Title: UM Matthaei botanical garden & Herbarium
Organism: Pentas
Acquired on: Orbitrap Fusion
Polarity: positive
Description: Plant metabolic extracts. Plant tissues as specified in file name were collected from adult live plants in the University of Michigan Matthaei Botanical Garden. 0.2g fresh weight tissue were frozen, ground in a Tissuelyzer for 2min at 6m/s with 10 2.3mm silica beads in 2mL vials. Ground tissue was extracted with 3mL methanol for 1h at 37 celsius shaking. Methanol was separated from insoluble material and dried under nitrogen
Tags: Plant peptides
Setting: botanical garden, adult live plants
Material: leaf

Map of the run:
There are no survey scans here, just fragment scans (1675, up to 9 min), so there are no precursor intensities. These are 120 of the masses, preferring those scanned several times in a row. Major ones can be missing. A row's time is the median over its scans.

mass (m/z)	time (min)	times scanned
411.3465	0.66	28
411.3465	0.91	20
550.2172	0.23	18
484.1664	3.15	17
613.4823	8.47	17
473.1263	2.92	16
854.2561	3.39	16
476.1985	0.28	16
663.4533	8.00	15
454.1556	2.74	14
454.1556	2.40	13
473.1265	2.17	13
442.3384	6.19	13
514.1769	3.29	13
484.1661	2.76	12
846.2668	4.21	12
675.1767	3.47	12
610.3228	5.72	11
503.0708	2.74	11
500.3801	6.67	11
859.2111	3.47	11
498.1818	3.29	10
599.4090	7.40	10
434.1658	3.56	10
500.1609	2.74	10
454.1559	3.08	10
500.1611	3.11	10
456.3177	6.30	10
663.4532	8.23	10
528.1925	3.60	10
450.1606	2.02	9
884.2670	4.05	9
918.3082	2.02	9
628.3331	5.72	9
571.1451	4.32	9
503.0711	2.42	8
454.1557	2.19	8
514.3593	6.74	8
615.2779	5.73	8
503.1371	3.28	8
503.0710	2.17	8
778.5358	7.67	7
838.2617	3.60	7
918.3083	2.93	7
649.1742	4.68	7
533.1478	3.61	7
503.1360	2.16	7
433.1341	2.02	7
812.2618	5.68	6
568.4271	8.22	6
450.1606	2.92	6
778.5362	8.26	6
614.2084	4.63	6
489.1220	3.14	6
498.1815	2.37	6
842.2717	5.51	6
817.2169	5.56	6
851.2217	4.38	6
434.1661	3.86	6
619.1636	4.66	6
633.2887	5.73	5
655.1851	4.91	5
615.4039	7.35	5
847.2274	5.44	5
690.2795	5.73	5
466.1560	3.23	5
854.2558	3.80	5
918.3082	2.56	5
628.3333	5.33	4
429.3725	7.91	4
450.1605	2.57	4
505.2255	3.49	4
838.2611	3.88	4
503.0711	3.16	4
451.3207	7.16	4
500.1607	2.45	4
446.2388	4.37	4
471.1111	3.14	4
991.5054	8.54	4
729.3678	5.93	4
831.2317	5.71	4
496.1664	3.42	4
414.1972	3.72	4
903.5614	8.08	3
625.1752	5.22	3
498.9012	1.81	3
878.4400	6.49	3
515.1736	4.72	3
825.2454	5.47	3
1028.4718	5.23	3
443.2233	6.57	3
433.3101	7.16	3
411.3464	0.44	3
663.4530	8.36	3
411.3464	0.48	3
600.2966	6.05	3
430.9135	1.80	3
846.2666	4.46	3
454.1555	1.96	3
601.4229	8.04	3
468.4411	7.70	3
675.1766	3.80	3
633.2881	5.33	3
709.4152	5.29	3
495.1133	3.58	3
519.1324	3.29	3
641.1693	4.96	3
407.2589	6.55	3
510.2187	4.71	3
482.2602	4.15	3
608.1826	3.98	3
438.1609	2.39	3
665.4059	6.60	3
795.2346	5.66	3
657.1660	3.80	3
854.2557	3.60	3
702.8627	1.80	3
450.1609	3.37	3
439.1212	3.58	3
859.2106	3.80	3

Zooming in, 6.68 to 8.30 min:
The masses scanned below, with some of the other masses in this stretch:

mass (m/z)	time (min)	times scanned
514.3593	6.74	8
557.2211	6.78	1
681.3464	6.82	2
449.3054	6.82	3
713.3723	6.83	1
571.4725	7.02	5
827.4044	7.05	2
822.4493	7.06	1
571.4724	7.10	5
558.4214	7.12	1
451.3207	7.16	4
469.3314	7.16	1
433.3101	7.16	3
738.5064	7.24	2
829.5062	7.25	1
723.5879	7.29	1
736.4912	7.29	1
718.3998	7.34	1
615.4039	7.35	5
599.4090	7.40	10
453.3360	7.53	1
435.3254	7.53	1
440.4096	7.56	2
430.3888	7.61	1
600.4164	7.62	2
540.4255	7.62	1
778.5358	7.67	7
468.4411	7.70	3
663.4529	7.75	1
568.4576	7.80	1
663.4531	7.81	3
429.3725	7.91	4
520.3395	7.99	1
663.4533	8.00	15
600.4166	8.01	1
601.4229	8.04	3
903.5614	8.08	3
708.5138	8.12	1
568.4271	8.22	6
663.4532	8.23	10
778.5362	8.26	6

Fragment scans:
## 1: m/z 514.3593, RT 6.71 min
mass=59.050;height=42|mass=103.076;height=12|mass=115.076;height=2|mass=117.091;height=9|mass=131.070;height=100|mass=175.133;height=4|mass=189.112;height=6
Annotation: C24H52NO10+; most likely C24H48O10 as [M+NH4]+. No structure assigned. Estimated probability 0.98.
Structure candidates for C24H48O10 [M+NH4]+, most likely first:
- CC(O)COC(C)COC(C)COC(C)COC(C)COC(C)COC(C)COC(C)C(=O)O (in silico), p=16%
- CC(O)COC(C)COC(C)COC(C)C(=O)OC(C)COC(C)COC(C)COC(C)CO, p=8%
- CC(O)COC(C)COC(C)COC(C)COC(C)COC(C)COC(C)COCCC(=O)O, p=4%
- other, p=72%
Assigned peaks:
- m/z 59.050 C3H7O+
- m/z 103.076 C5H11O2+
- m/z 117.091 C6H13O2+
- m/z 131.070 C6H11O3+
- m/z 189.112 C9H17O4+

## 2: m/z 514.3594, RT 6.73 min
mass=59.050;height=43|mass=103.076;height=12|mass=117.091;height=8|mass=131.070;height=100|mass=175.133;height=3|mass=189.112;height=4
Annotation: C24H52NO10+; most likely C24H48O10 as [M+NH4]+. No structure assigned. Estimated probability 0.98.
Structure candidates for C24H48O10 [M+NH4]+, most likely first:
- CC(O)COC(C)COC(C)COC(C)COC(C)COC(C)COC(C)COC(C)C(=O)O (in silico), p=16%
- CC(O)COC(C)COC(C)COC(C)C(=O)OC(C)COC(C)COC(C)COC(C)CO, p=8%
- CC(O)COC(C)COC(C)COC(C)COC(C)COC(C)COC(C)COCCC(=O)O, p=4%
- other, p=72%
Assigned peaks:
- m/z 59.050 C3H7O+
- m/z 103.076 C5H11O2+
- m/z 117.091 C6H13O2+
- m/z 131.070 C6H11O3+
- m/z 189.112 C9H17O4+

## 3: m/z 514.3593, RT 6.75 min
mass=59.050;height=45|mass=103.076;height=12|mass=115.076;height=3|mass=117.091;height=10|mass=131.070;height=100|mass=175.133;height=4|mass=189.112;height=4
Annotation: C24H52NO10+; most likely C24H48O10 as [M+NH4]+. No structure assigned. Estimated probability 0.98.
Structure candidates for C24H48O10 [M+NH4]+, most likely first:
- CC(O)COC(C)COC(C)COC(C)COC(C)COC(C)COC(C)COC(C)C(=O)O (in silico), p=16%
- CC(O)COC(C)COC(C)COC(C)C(=O)OC(C)COC(C)COC(C)COC(C)CO, p=8%
- CC(O)COC(C)COC(C)COC(C)COC(C)COC(C)COC(C)COCCC(=O)O, p=4%
- other, p=72%
Assigned peaks:
- m/z 59.050 C3H7O+
- m/z 103.076 C5H11O2+
- m/z 117.091 C6H13O2+
- m/z 131.070 C6H11O3+

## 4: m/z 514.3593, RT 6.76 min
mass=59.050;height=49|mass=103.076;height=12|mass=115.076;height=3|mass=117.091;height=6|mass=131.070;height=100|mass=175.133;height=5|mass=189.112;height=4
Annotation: C24H52NO10+; most likely C24H48O10 as [M+NH4]+. No structure assigned. Estimated probability 0.98.
Structure candidates for C24H48O10 [M+NH4]+, most likely first:
- CC(O)COC(C)COC(C)COC(C)COC(C)COC(C)COC(C)COC(C)C(=O)O (in silico), p=16%
- CC(O)COC(C)COC(C)COC(C)C(=O)OC(C)COC(C)COC(C)COC(C)CO, p=8%
- CC(O)COC(C)COC(C)COC(C)COC(C)COC(C)COC(C)COCCC(=O)O, p=4%
- other, p=72%
Assigned peaks:
- m/z 59.050 C3H7O+
- m/z 103.076 C5H11O2+
- m/z 117.091 C6H13O2+
- m/z 131.070 C6H11O3+
- m/z 175.133 C9H19O3+

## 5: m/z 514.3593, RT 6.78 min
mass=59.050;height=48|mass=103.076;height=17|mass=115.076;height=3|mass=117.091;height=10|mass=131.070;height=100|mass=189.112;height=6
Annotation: C24H52NO10+; most likely C24H48O10 as [M+NH4]+. No structure assigned. Estimated probability 0.98.
Structure candidates for C24H48O10 [M+NH4]+, most likely first:
- CC(O)COC(C)COC(C)COC(C)COC(C)COC(C)COC(C)COC(C)C(=O)O (in silico), p=16%
- CC(O)COC(C)COC(C)COC(C)C(=O)OC(C)COC(C)COC(C)COC(C)CO, p=8%
- CC(O)COC(C)COC(C)COC(C)COC(C)COC(C)COC(C)COCCC(=O)O, p=4%
- other, p=72%
Assigned peaks:
- m/z 59.050 C3H7O+
- m/z 103.076 C5H11O2+
- m/z 117.091 C6H13O2+
- m/z 131.070 C6H11O3+
- m/z 189.112 C9H17O4+

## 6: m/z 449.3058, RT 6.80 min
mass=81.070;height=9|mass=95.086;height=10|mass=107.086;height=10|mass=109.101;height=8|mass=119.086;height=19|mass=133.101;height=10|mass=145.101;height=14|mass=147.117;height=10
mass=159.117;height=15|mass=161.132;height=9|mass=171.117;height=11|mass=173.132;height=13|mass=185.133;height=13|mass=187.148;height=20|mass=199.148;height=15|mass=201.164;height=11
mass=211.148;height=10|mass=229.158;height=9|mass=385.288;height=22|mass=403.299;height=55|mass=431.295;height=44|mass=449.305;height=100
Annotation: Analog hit: Dysolenticin B | CC(C)=CC1C=C(C2CCC3(C)C4=CCC5C(C)(C)C(=O)CCC5(C)C4CCC23C)C(=O)O1 | [M+H]+ | delta -2.0157 | -H2. That gives C30H40O3 ([M+H]+). Suggests two fewer hydrogens (one more ring or double bond). The scaffold is a hypothesis.
Assigned peaks:
- m/z 107.086 C8H11+
- m/z 119.086 C9H11+
- m/z 133.101 C10H13+
- m/z 145.101 C11H13+
- m/z 147.117 C11H15+
- m/z 159.117 C12H15+
- m/z 161.132 C12H17+
- m/z 171.117 C13H15+
- m/z 173.132 C13H17+
- m/z 185.133 C14H17+
- m/z 187.148 C14H19+
- m/z 199.148 C15H19+
- m/z 201.164 C15H21+
- m/z 211.148 C16H19+
- m/z 229.158 C16H21O+
- m/z 385.288 C29H37+ (CH2O2 + H2O lost)
- m/z 403.299 C29H39O+ (CH2O2 lost)
- m/z 431.295 C30H39O2+ (H2O lost)
- m/z 449.305 C30H41O3+ precursor

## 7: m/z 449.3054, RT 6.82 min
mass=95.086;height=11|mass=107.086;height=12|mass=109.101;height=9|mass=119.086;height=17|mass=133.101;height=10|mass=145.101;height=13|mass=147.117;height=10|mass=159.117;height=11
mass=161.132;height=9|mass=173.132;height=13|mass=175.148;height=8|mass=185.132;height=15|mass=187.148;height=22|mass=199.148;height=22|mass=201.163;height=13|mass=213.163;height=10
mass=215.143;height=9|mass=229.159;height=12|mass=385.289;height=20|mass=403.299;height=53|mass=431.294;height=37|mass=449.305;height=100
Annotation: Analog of Dysolenticin B (CC(C)=CC1C=C(C2CCC3(C)C4=CCC5C(C)(C)C(=O)CCC5(C)C4CCC23C)C(=O)O1); mass difference -2.0157, -H2. So [M+H]+ of C30H40O3. Probably two fewer hydrogens (one more ring or double bond); the site is not known. The scaffold is a hypothesis.
Assigned peaks:
- m/z 107.086 C8H11+
- m/z 119.086 C9H11+
- m/z 133.101 C10H13+
- m/z 145.101 C11H13+
- m/z 147.117 C11H15+
- m/z 159.117 C12H15+
- m/z 161.132 C12H17+
- m/z 173.132 C13H17+
- m/z 175.148 C13H19+
- m/z 185.132 C14H17+
- m/z 187.148 C14H19+
- m/z 199.148 C15H19+
- m/z 201.163 C15H21+
- m/z 213.163 C16H21+
- m/z 215.143 C15H19O+
- m/z 229.159 C16H21O+
- m/z 385.289 C29H37+ (CH2O2 + H2O lost)
- m/z 403.299 C29H39O+ (CH2O2 lost)
- m/z 431.294 C30H39O2+ (H2O lost)
- m/z 449.305 C30H41O3+ precursor

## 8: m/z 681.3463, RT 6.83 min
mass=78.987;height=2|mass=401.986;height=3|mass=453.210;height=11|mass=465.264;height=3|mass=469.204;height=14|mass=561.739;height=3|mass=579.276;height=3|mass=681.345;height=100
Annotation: C33H54NaO13+; most likely C33H54O13 as [M+Na]+. No structure assigned. This ion alone may not settle the call. Estimated probability 0.88.
Assigned peaks:
- m/z 453.210 C21H34NaO9+
- m/z 469.204 C21H34NaO10+
- m/z 579.276 C28H44NaO11+ (C5H10O2 lost)
- m/z 681.345 C33H54NaO13+ precursor

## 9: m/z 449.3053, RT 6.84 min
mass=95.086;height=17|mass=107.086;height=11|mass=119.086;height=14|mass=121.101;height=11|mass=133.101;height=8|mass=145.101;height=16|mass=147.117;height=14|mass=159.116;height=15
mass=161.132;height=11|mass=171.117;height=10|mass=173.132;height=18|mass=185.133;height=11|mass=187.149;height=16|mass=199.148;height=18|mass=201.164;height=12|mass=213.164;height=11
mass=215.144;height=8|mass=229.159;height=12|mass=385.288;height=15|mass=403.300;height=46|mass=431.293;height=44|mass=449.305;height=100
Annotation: Ion formula C30H41O3+; adduct and structure open. Estimated probability 1.00.
Assigned peaks:
- m/z 95.086 C7H11+
- m/z 107.086 C8H11+
- m/z 119.086 C9H11+
- m/z 121.101 C9H13+
- m/z 133.101 C10H13+
- m/z 145.101 C11H13+
- m/z 147.117 C11H15+
- m/z 159.116 C12H15+
- m/z 161.132 C12H17+
- m/z 171.117 C13H15+
- m/z 173.132 C13H17+
- m/z 185.133 C14H17+
- m/z 187.149 C14H19+
- m/z 199.148 C15H19+
- m/z 201.164 C15H21+
- m/z 213.164 C16H21+
- m/z 215.144 C15H19O+
- m/z 229.159 C16H21O+
- m/z 385.288 C29H37+ (CH2O2 + H2O lost)
- m/z 403.300 C29H39O+ (CH2O2 lost)
- m/z 431.293 C30H39O2+ (H2O lost)
- m/z 449.305 C30H41O3+ precursor

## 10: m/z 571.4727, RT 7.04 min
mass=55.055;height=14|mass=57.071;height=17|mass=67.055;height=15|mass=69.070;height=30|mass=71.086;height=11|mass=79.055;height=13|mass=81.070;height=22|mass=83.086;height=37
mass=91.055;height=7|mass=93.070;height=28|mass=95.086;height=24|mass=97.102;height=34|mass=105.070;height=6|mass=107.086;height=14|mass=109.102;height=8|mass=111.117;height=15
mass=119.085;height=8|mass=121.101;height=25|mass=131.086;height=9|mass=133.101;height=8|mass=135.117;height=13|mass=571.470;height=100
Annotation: Ion formula C37H63O4+; adduct and structure open. Estimated probability 0.99.
Assigned peaks:
- m/z 55.055 C4H7+
- m/z 57.071 C4H9+
- m/z 67.055 C5H7+
- m/z 69.070 C5H9+
- m/z 71.086 C5H11+
- m/z 79.055 C6H7+
- m/z 81.070 C6H9+
- m/z 83.086 C6H11+
- m/z 91.055 C7H7+
- m/z 93.070 C7H9+
- m/z 95.086 C7H11+
- m/z 97.102 C7H13+
- m/z 105.070 C8H9+
- m/z 107.086 C8H11+
- m/z 109.102 C8H13+
- m/z 111.117 C8H15+
- m/z 119.085 C9H11+
- m/z 121.101 C9H13+
- m/z 131.086 C10H11+
- m/z 133.101 C10H13+
- m/z 135.117 C10H15+
- m/z 571.470 C37H63O4+ precursor

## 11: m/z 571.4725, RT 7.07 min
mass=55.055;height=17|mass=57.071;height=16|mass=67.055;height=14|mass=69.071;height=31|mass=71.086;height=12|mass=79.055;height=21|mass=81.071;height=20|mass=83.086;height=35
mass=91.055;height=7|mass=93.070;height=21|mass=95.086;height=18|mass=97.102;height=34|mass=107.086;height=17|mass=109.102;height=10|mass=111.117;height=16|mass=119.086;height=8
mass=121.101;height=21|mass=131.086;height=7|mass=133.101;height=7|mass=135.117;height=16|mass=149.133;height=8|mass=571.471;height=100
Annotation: Ion formula C37H63O4+; adduct and structure open. Estimated probability 0.99.
Assigned peaks:
- m/z 55.055 C4H7+
- m/z 57.071 C4H9+
- m/z 67.055 C5H7+
- m/z 69.071 C5H9+
- m/z 71.086 C5H11+
- m/z 79.055 C6H7+
- m/z 81.071 C6H9+
- m/z 83.086 C6H11+
- m/z 91.055 C7H7+
- m/z 93.070 C7H9+
- m/z 95.086 C7H11+
- m/z 97.102 C7H13+
- m/z 107.086 C8H11+
- m/z 109.102 C8H13+
- m/z 111.117 C8H15+
- m/z 119.086 C9H11+
- m/z 121.101 C9H13+
- m/z 131.086 C10H11+
- m/z 133.101 C10H13+
- m/z 135.117 C10H15+
- m/z 149.133 C11H17+
- m/z 571.471 C37H63O4+ precursor

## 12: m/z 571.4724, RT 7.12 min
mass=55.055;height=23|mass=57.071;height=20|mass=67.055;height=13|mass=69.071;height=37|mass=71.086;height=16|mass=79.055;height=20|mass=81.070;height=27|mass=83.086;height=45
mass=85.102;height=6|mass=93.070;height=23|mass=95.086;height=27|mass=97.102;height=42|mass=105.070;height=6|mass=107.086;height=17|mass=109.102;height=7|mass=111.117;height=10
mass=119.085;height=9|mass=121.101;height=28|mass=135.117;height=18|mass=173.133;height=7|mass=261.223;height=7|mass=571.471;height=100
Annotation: Ion formula C37H63O4+; adduct and structure open. Estimated probability 0.99.
Assigned peaks:
- m/z 55.055 C4H7+
- m/z 57.071 C4H9+
- m/z 67.055 C5H7+
- m/z 69.071 C5H9+
- m/z 71.086 C5H11+
- m/z 79.055 C6H7+
- m/z 81.070 C6H9+
- m/z 83.086 C6H11+
- m/z 85.102 C6H13+
- m/z 93.070 C7H9+
- m/z 95.086 C7H11+
- m/z 97.102 C7H13+
- m/z 105.070 C8H9+
- m/z 107.086 C8H11+
- m/z 109.102 C8H13+
- m/z 111.117 C8H15+
- m/z 119.085 C9H11+
- m/z 121.101 C9H13+
- m/z 135.117 C10H15+
- m/z 173.133 C13H17+
- m/z 261.223 C18H29O+
- m/z 571.471 C37H63O4+ precursor

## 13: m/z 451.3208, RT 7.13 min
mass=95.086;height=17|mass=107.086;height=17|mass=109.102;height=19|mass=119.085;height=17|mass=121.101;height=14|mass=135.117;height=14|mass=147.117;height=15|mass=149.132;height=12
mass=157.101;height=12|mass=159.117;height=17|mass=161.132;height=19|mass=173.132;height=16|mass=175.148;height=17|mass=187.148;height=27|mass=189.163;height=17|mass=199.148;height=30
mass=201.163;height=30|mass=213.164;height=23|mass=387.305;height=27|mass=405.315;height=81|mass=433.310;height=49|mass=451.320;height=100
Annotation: Ion formula C30H43O3+; adduct and structure open. Estimated probability 1.00. Class: Prenol lipids.
Assigned peaks:
- m/z 95.086 C7H11+
- m/z 107.086 C8H11+
- m/z 109.102 C8H13+
- m/z 119.085 C9H11+
- m/z 121.101 C9H13+
- m/z 135.117 C10H15+
- m/z 147.117 C11H15+
- m/z 149.132 C11H17+
- m/z 157.101 C12H13+
- m/z 159.117 C12H15+
- m/z 161.132 C12H17+
- m/z 173.132 C13H17+
- m/z 175.148 C13H19+
- m/z 187.148 C14H19+
- m/z 189.163 C14H21+
- m/z 199.148 C15H19+
- m/z 201.163 C15H21+
- m/z 213.164 C16H21+
- m/z 387.305 C29H39+ (CH2O2 + H2O lost)
- m/z 405.315 C29H41O+ (CH2O2 lost)
- m/z 433.310 C30H41O2+ (H2O lost)
- m/z 451.320 C30H43O3+ precursor

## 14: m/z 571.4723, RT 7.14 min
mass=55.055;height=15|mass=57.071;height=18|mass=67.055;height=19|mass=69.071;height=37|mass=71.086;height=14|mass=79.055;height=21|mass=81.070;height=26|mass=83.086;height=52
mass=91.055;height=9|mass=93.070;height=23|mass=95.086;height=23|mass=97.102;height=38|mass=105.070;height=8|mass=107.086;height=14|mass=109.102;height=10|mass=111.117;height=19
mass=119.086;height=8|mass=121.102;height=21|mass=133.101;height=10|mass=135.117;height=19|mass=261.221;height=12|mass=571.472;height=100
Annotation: Ion formula C37H63O4+; adduct and structure open. Estimated probability 0.99.
Assigned peaks:
- m/z 55.055 C4H7+
- m/z 57.071 C4H9+
- m/z 67.055 C5H7+
- m/z 69.071 C5H9+
- m/z 71.086 C5H11+
- m/z 79.055 C6H7+
- m/z 81.070 C6H9+
- m/z 83.086 C6H11+
- m/z 91.055 C7H7+
- m/z 93.070 C7H9+
- m/z 95.086 C7H11+
- m/z 97.102 C7H13+
- m/z 105.070 C8H9+
- m/z 107.086 C8H11+
- m/z 109.102 C8H13+
- m/z 111.117 C8H15+
- m/z 119.086 C9H11+
- m/z 121.102 C9H13+
- m/z 133.101 C10H13+
- m/z 135.117 C10H15+
- m/z 261.221 C18H29O+
- m/z 571.472 C37H63O4+ precursor

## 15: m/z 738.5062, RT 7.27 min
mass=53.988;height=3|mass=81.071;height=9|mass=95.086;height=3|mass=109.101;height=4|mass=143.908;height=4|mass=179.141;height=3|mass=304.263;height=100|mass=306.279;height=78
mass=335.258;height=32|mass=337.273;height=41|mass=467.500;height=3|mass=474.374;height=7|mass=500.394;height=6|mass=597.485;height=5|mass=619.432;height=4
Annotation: C41H73NO8P+; most likely C41H72NO8P as [M+H]+. No structure assigned. Estimated probability 0.98.
Assigned peaks:
- m/z 81.071 C6H9+
- m/z 304.263 C20H34NO+
- m/z 306.279 C20H36NO+
- m/z 335.258 C21H35O3+
- m/z 337.273 C21H37O3+

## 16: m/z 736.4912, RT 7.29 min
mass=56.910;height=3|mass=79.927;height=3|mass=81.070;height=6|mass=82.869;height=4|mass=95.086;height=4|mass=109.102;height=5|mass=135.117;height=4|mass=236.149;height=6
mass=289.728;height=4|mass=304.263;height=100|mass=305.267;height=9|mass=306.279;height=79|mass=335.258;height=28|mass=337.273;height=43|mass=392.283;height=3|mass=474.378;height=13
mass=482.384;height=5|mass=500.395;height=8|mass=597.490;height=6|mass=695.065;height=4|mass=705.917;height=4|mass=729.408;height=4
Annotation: Ion formula probably C39H72NNaO8P+. This ion alone may not settle the call. Estimated probability 0.53.
Assigned peaks:
- m/z 81.070 C6H9+
- m/z 95.086 C7H11+
- m/z 109.102 C8H13+
- m/z 236.149 C10H22NO5+
- m/z 304.263 C20H34NO+
- m/z 306.279 C20H36NO+
- m/z 335.258 C21H35O3+

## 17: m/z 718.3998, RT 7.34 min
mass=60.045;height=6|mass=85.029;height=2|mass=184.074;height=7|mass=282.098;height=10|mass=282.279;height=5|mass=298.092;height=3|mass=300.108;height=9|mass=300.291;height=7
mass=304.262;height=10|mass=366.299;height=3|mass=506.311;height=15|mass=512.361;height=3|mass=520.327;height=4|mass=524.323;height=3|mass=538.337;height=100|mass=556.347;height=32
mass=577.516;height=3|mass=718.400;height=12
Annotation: Losses from the precursor: C6H10O5 to 556.347, C6H12O6 to 538.337. Fragments with one fitting formula: 60.045 C2H6NO+. Ranked ion formulas (unconfirmed): C35H60NO14+ 0.46.

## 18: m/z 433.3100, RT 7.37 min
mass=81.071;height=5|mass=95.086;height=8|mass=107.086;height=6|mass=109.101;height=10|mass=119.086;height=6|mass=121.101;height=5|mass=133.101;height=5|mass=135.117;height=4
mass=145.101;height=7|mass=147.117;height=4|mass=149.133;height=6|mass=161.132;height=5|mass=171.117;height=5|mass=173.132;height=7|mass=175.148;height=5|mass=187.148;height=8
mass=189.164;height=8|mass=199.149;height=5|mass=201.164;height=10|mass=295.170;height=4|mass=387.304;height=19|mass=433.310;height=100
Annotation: Ion formula C30H41O2+; adduct and structure open. Estimated probability 1.00.
Assigned peaks:
- m/z 81.071 C6H9+
- m/z 95.086 C7H11+
- m/z 107.086 C8H11+
- m/z 109.101 C8H13+
- m/z 119.086 C9H11+
- m/z 121.101 C9H13+
- m/z 133.101 C10H13+
- m/z 135.117 C10H15+
- m/z 145.101 C11H13+
- m/z 147.117 C11H15+
- m/z 149.133 C11H17+
- m/z 161.132 C12H17+
- m/z 171.117 C13H15+
- m/z 173.132 C13H17+
- m/z 175.148 C13H19+
- m/z 187.148 C14H19+
- m/z 189.164 C14H21+
- m/z 199.149 C15H19+
- m/z 201.164 C15H21+
- m/z 295.170 C20H23O2+ (C10H18 lost)
- m/z 387.304 C29H39+ (CH2O2 lost)
- m/z 433.310 C30H41O2+ precursor

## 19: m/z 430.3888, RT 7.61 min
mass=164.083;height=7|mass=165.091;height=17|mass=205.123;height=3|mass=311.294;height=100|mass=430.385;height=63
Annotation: Ranked ion formulas (unconfirmed): C25H52NO4+ 0.86. If C25H52NO4+: fragment formulas: 311.294 C20H39O2+, 165.091 C10H13O2+.

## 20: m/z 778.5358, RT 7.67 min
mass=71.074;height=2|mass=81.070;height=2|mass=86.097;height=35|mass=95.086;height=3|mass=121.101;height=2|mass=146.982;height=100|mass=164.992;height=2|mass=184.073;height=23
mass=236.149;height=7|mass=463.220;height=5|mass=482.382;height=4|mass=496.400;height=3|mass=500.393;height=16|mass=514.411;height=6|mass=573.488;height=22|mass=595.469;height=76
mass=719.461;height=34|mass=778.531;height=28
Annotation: C42H78NNaO8P+; most likely C42H78NO8P as [M+Na]+. No structure assigned. Estimated probability 0.97.
Assigned peaks:
- m/z 86.097 C5H12N+
- m/z 146.982 C2H5NaO4P+
- m/z 236.149 C10H22NO5+
- m/z 719.461 C39H69NaO8P+ (C3H9N lost)
- m/z 778.531 C42H78NNaO8P+ precursor

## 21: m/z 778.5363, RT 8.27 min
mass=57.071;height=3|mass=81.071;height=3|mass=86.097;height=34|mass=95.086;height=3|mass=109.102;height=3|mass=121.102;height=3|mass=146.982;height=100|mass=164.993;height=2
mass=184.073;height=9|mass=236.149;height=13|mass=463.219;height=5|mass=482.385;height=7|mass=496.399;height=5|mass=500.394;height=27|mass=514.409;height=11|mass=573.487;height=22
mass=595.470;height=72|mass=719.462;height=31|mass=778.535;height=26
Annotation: C42H78NNaO8P+; most likely C42H78NO8P as [M+Na]+. No structure assigned. Estimated probability 0.97.
Assigned peaks:
- m/z 86.097 C5H12N+
- m/z 146.982 C2H5NaO4P+
- m/z 236.149 C10H22NO5+
- m/z 482.385 C28H52NO5+
- m/z 719.462 C39H69NaO8P+ (C3H9N lost)
- m/z 778.535 C42H78NNaO8P+ precursor

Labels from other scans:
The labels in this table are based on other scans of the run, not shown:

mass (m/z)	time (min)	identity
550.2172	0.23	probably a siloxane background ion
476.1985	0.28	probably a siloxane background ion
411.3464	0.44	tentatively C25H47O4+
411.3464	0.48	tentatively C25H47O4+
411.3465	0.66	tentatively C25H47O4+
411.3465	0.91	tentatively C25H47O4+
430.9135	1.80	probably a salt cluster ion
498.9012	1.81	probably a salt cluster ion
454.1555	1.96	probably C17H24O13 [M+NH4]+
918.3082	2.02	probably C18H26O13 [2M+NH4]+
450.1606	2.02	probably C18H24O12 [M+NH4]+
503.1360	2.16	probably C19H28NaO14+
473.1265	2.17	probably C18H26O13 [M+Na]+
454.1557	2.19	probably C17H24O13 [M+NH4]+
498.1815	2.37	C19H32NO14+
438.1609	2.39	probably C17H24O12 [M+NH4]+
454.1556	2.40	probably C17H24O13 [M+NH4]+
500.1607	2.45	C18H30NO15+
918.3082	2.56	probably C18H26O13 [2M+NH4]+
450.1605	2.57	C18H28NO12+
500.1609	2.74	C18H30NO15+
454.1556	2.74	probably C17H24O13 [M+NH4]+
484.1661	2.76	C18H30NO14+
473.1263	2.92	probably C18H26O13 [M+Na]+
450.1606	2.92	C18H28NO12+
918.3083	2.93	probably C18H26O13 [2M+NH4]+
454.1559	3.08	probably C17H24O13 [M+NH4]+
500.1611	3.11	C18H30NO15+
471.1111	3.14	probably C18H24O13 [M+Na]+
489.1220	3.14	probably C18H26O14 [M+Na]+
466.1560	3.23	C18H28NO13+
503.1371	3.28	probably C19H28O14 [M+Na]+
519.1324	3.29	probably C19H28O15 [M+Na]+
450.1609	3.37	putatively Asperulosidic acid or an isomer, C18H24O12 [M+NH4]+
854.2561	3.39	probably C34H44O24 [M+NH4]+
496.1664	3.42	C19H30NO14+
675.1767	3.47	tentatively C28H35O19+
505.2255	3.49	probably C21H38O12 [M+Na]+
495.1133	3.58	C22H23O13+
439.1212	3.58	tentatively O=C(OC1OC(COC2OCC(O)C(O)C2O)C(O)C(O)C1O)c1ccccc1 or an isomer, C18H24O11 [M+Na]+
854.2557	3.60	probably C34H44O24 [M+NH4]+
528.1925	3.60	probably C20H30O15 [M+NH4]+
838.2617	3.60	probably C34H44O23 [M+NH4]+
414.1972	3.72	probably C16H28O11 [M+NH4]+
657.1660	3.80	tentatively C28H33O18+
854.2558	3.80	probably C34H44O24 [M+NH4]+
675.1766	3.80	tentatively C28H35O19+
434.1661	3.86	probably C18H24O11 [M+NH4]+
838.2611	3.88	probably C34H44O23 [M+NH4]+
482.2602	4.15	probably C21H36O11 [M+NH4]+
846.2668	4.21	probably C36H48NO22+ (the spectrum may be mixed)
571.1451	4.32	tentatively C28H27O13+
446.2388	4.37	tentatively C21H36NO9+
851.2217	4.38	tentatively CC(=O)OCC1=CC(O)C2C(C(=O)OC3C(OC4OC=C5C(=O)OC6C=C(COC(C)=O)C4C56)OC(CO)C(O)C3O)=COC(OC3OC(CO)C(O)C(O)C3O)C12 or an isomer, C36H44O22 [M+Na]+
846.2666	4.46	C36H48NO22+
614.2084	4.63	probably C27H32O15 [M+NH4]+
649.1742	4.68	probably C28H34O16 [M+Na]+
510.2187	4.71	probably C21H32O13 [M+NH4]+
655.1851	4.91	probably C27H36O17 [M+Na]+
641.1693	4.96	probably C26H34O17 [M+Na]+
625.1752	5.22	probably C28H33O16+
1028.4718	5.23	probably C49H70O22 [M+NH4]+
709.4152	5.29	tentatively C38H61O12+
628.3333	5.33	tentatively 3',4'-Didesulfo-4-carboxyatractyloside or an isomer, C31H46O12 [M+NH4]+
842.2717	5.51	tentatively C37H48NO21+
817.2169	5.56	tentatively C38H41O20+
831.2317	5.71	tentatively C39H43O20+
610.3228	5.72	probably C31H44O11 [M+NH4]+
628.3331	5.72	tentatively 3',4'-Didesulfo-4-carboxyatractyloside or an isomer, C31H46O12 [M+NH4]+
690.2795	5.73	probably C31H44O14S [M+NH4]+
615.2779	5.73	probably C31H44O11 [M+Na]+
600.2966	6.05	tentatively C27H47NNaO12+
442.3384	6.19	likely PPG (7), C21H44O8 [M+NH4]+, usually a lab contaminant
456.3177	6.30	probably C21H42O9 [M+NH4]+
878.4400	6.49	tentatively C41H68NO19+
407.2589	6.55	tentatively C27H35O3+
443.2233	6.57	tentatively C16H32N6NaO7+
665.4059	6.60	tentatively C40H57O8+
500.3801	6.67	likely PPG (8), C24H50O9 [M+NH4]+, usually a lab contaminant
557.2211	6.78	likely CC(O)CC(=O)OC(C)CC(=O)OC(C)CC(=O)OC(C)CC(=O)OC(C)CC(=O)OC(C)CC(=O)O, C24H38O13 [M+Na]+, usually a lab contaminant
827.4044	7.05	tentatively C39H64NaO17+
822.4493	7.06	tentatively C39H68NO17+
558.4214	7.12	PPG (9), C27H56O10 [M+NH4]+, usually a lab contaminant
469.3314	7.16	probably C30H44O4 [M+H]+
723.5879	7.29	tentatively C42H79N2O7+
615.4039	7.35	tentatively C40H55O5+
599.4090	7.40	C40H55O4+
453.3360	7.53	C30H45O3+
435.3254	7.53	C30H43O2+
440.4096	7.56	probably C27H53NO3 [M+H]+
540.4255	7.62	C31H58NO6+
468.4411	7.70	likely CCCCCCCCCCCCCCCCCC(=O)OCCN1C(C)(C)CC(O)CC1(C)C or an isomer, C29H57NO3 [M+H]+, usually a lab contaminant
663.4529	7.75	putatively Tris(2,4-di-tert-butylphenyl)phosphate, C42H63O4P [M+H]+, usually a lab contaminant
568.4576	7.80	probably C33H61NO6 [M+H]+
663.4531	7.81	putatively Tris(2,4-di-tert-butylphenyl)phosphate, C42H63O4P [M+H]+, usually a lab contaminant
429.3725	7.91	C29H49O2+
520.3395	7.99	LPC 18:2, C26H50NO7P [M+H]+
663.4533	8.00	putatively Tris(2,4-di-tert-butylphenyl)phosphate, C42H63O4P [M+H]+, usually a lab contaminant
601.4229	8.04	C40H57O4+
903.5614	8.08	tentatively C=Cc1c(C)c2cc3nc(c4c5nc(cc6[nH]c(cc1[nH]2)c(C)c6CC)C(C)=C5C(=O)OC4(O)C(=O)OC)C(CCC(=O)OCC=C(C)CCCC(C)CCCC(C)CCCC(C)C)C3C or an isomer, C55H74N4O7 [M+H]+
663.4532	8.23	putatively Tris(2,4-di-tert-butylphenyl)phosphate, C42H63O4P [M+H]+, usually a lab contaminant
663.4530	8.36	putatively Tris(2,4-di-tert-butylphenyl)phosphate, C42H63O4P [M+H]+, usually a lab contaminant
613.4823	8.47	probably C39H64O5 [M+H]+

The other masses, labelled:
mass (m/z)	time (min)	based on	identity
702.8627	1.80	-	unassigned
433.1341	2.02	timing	probably [M+H]+ of the molecule that gives 450.1606 (C18H24O12)
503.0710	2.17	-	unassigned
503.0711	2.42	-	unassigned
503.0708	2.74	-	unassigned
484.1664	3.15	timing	probably [M+NH4]+ of the molecule that gives 489.1220 (C18H26O14)
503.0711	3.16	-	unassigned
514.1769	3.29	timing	probably [M+NH4]+ of the molecule that gives 519.1324 (C19H28O15)
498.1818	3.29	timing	probably [M+NH4]+ of the molecule that gives 503.1371 (C19H28O14)
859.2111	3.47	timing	probably [M+Na]+ of the molecule that gives 854.2561 (C34H44O24)
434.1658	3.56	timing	probably [M+NH4]+ of the molecule that gives 439.1212 (C18H24O11)
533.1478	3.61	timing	probably [M+Na]+ of the molecule that gives 528.1925 (C20H30O15)
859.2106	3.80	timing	probably [M+Na]+ of the molecule that gives 854.2558 (C34H44O24)
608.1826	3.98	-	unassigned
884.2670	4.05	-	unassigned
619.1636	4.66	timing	probably [M+Na]+ of the molecule that gives 614.2084 (C27H32O15)
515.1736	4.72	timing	probably [M+Na]+ of the molecule that gives 510.2187 (C21H32O13)
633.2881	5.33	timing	probably [M+Na]+ of the molecule that gives 628.3333 (tentatively 3',4'-Didesulfo-4-carboxyatractyloside or an isomer)
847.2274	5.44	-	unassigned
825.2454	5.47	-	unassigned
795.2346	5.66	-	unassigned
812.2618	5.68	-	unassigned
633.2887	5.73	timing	probably [M+Na]+ of the molecule that gives 628.3331 (tentatively 3',4'-Didesulfo-4-carboxyatractyloside or an isomer)
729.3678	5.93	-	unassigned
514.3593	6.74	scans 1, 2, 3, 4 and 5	probably C24H48O10 [M+NH4]+
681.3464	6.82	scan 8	probably C33H54O13 [M+Na]+
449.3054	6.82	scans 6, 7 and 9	probably C30H40O3 [M+H]+
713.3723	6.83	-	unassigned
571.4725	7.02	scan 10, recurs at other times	C37H63O4+ (perhaps background, or a peak's tail)
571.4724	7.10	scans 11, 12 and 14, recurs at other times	C37H63O4+ (perhaps background, or a peak's tail)
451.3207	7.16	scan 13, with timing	probably [M+H-H2O]+ of the molecule that gives 469.3314 (C30H44O4)
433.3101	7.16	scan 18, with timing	probably [M+H-2H2O]+ of the molecule that gives 469.3314 (C30H44O4)
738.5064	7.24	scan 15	probably C41H72NO8P [M+H]+
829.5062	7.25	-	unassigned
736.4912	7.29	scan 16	tentatively C39H72NNaO8P+
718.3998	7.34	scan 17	unassigned
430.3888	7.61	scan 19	unassigned
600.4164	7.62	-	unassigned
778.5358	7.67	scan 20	probably C42H78NO8P [M+Na]+
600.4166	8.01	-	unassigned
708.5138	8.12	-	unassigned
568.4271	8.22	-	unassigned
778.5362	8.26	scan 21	probably C42H78NO8P [M+Na]+
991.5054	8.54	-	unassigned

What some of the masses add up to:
- At 2.02 min, 2 masses probably come from one molecule, C18H24O12: 450.1606 [M+NH4]+ and 433.1341 [M+H]+.
- At 3.14 min, 2 masses probably come from one molecule, C18H26O14: 489.1220 [M+Na]+ and 484.1664 [M+NH4]+.
- At 3.28 min, 2 masses probably come from one molecule, C19H28O14: 503.1371 [M+Na]+ and 498.1818 [M+NH4]+.
- At 3.29 min, 2 masses probably come from one molecule, C19H28O15: 519.1324 [M+Na]+ and 514.1769 [M+NH4]+.
- At 3.39 min, 2 masses probably come from one molecule, C34H44O24: 854.2561 [M+NH4]+ and 859.2111 [M+Na]+.
- At 3.58 min, 2 masses probably come from one molecule, tentatively O=C(OC1OC(COC2OCC(O)C(O)C2O)C(O)C(O)C1O)c1ccccc1 or an isomer (C18H24O11): 439.1212 [M+Na]+ and 434.1658 [M+NH4]+.
- At 3.60 min, 2 masses probably come from one molecule, C20H30O15: 528.1925 [M+NH4]+ and 533.1478 [M+Na]+.
- At 3.80 min, 2 masses probably come from one molecule, C34H44O24: 854.2558 [M+NH4]+ and 859.2106 [M+Na]+.
- At 4.63 min, 2 masses probably come from one molecule, C27H32O15: 614.2084 [M+NH4]+ and 619.1636 [M+Na]+.
- At 4.71 min, 2 masses probably come from one molecule, C21H32O13: 510.2187 [M+NH4]+ and 515.1736 [M+Na]+.
- At 5.33 min, 2 masses probably come from one molecule, tentatively 3',4'-Didesulfo-4-carboxyatractyloside or an isomer (C31H46O12): 628.3333 [M+NH4]+ and 633.2881 [M+Na]+.
- At 5.72 min, 2 masses probably come from one molecule, tentatively 3',4'-Didesulfo-4-carboxyatractyloside or an isomer (C31H46O12): 628.3331 [M+NH4]+ and 633.2887 [M+Na]+.
- At 7.16 min, 3 masses probably come from one molecule, C30H44O4: 469.3314 [M+H]+, 451.3207 [M+H-H2O]+ and 433.3101 [M+H-2H2O]+.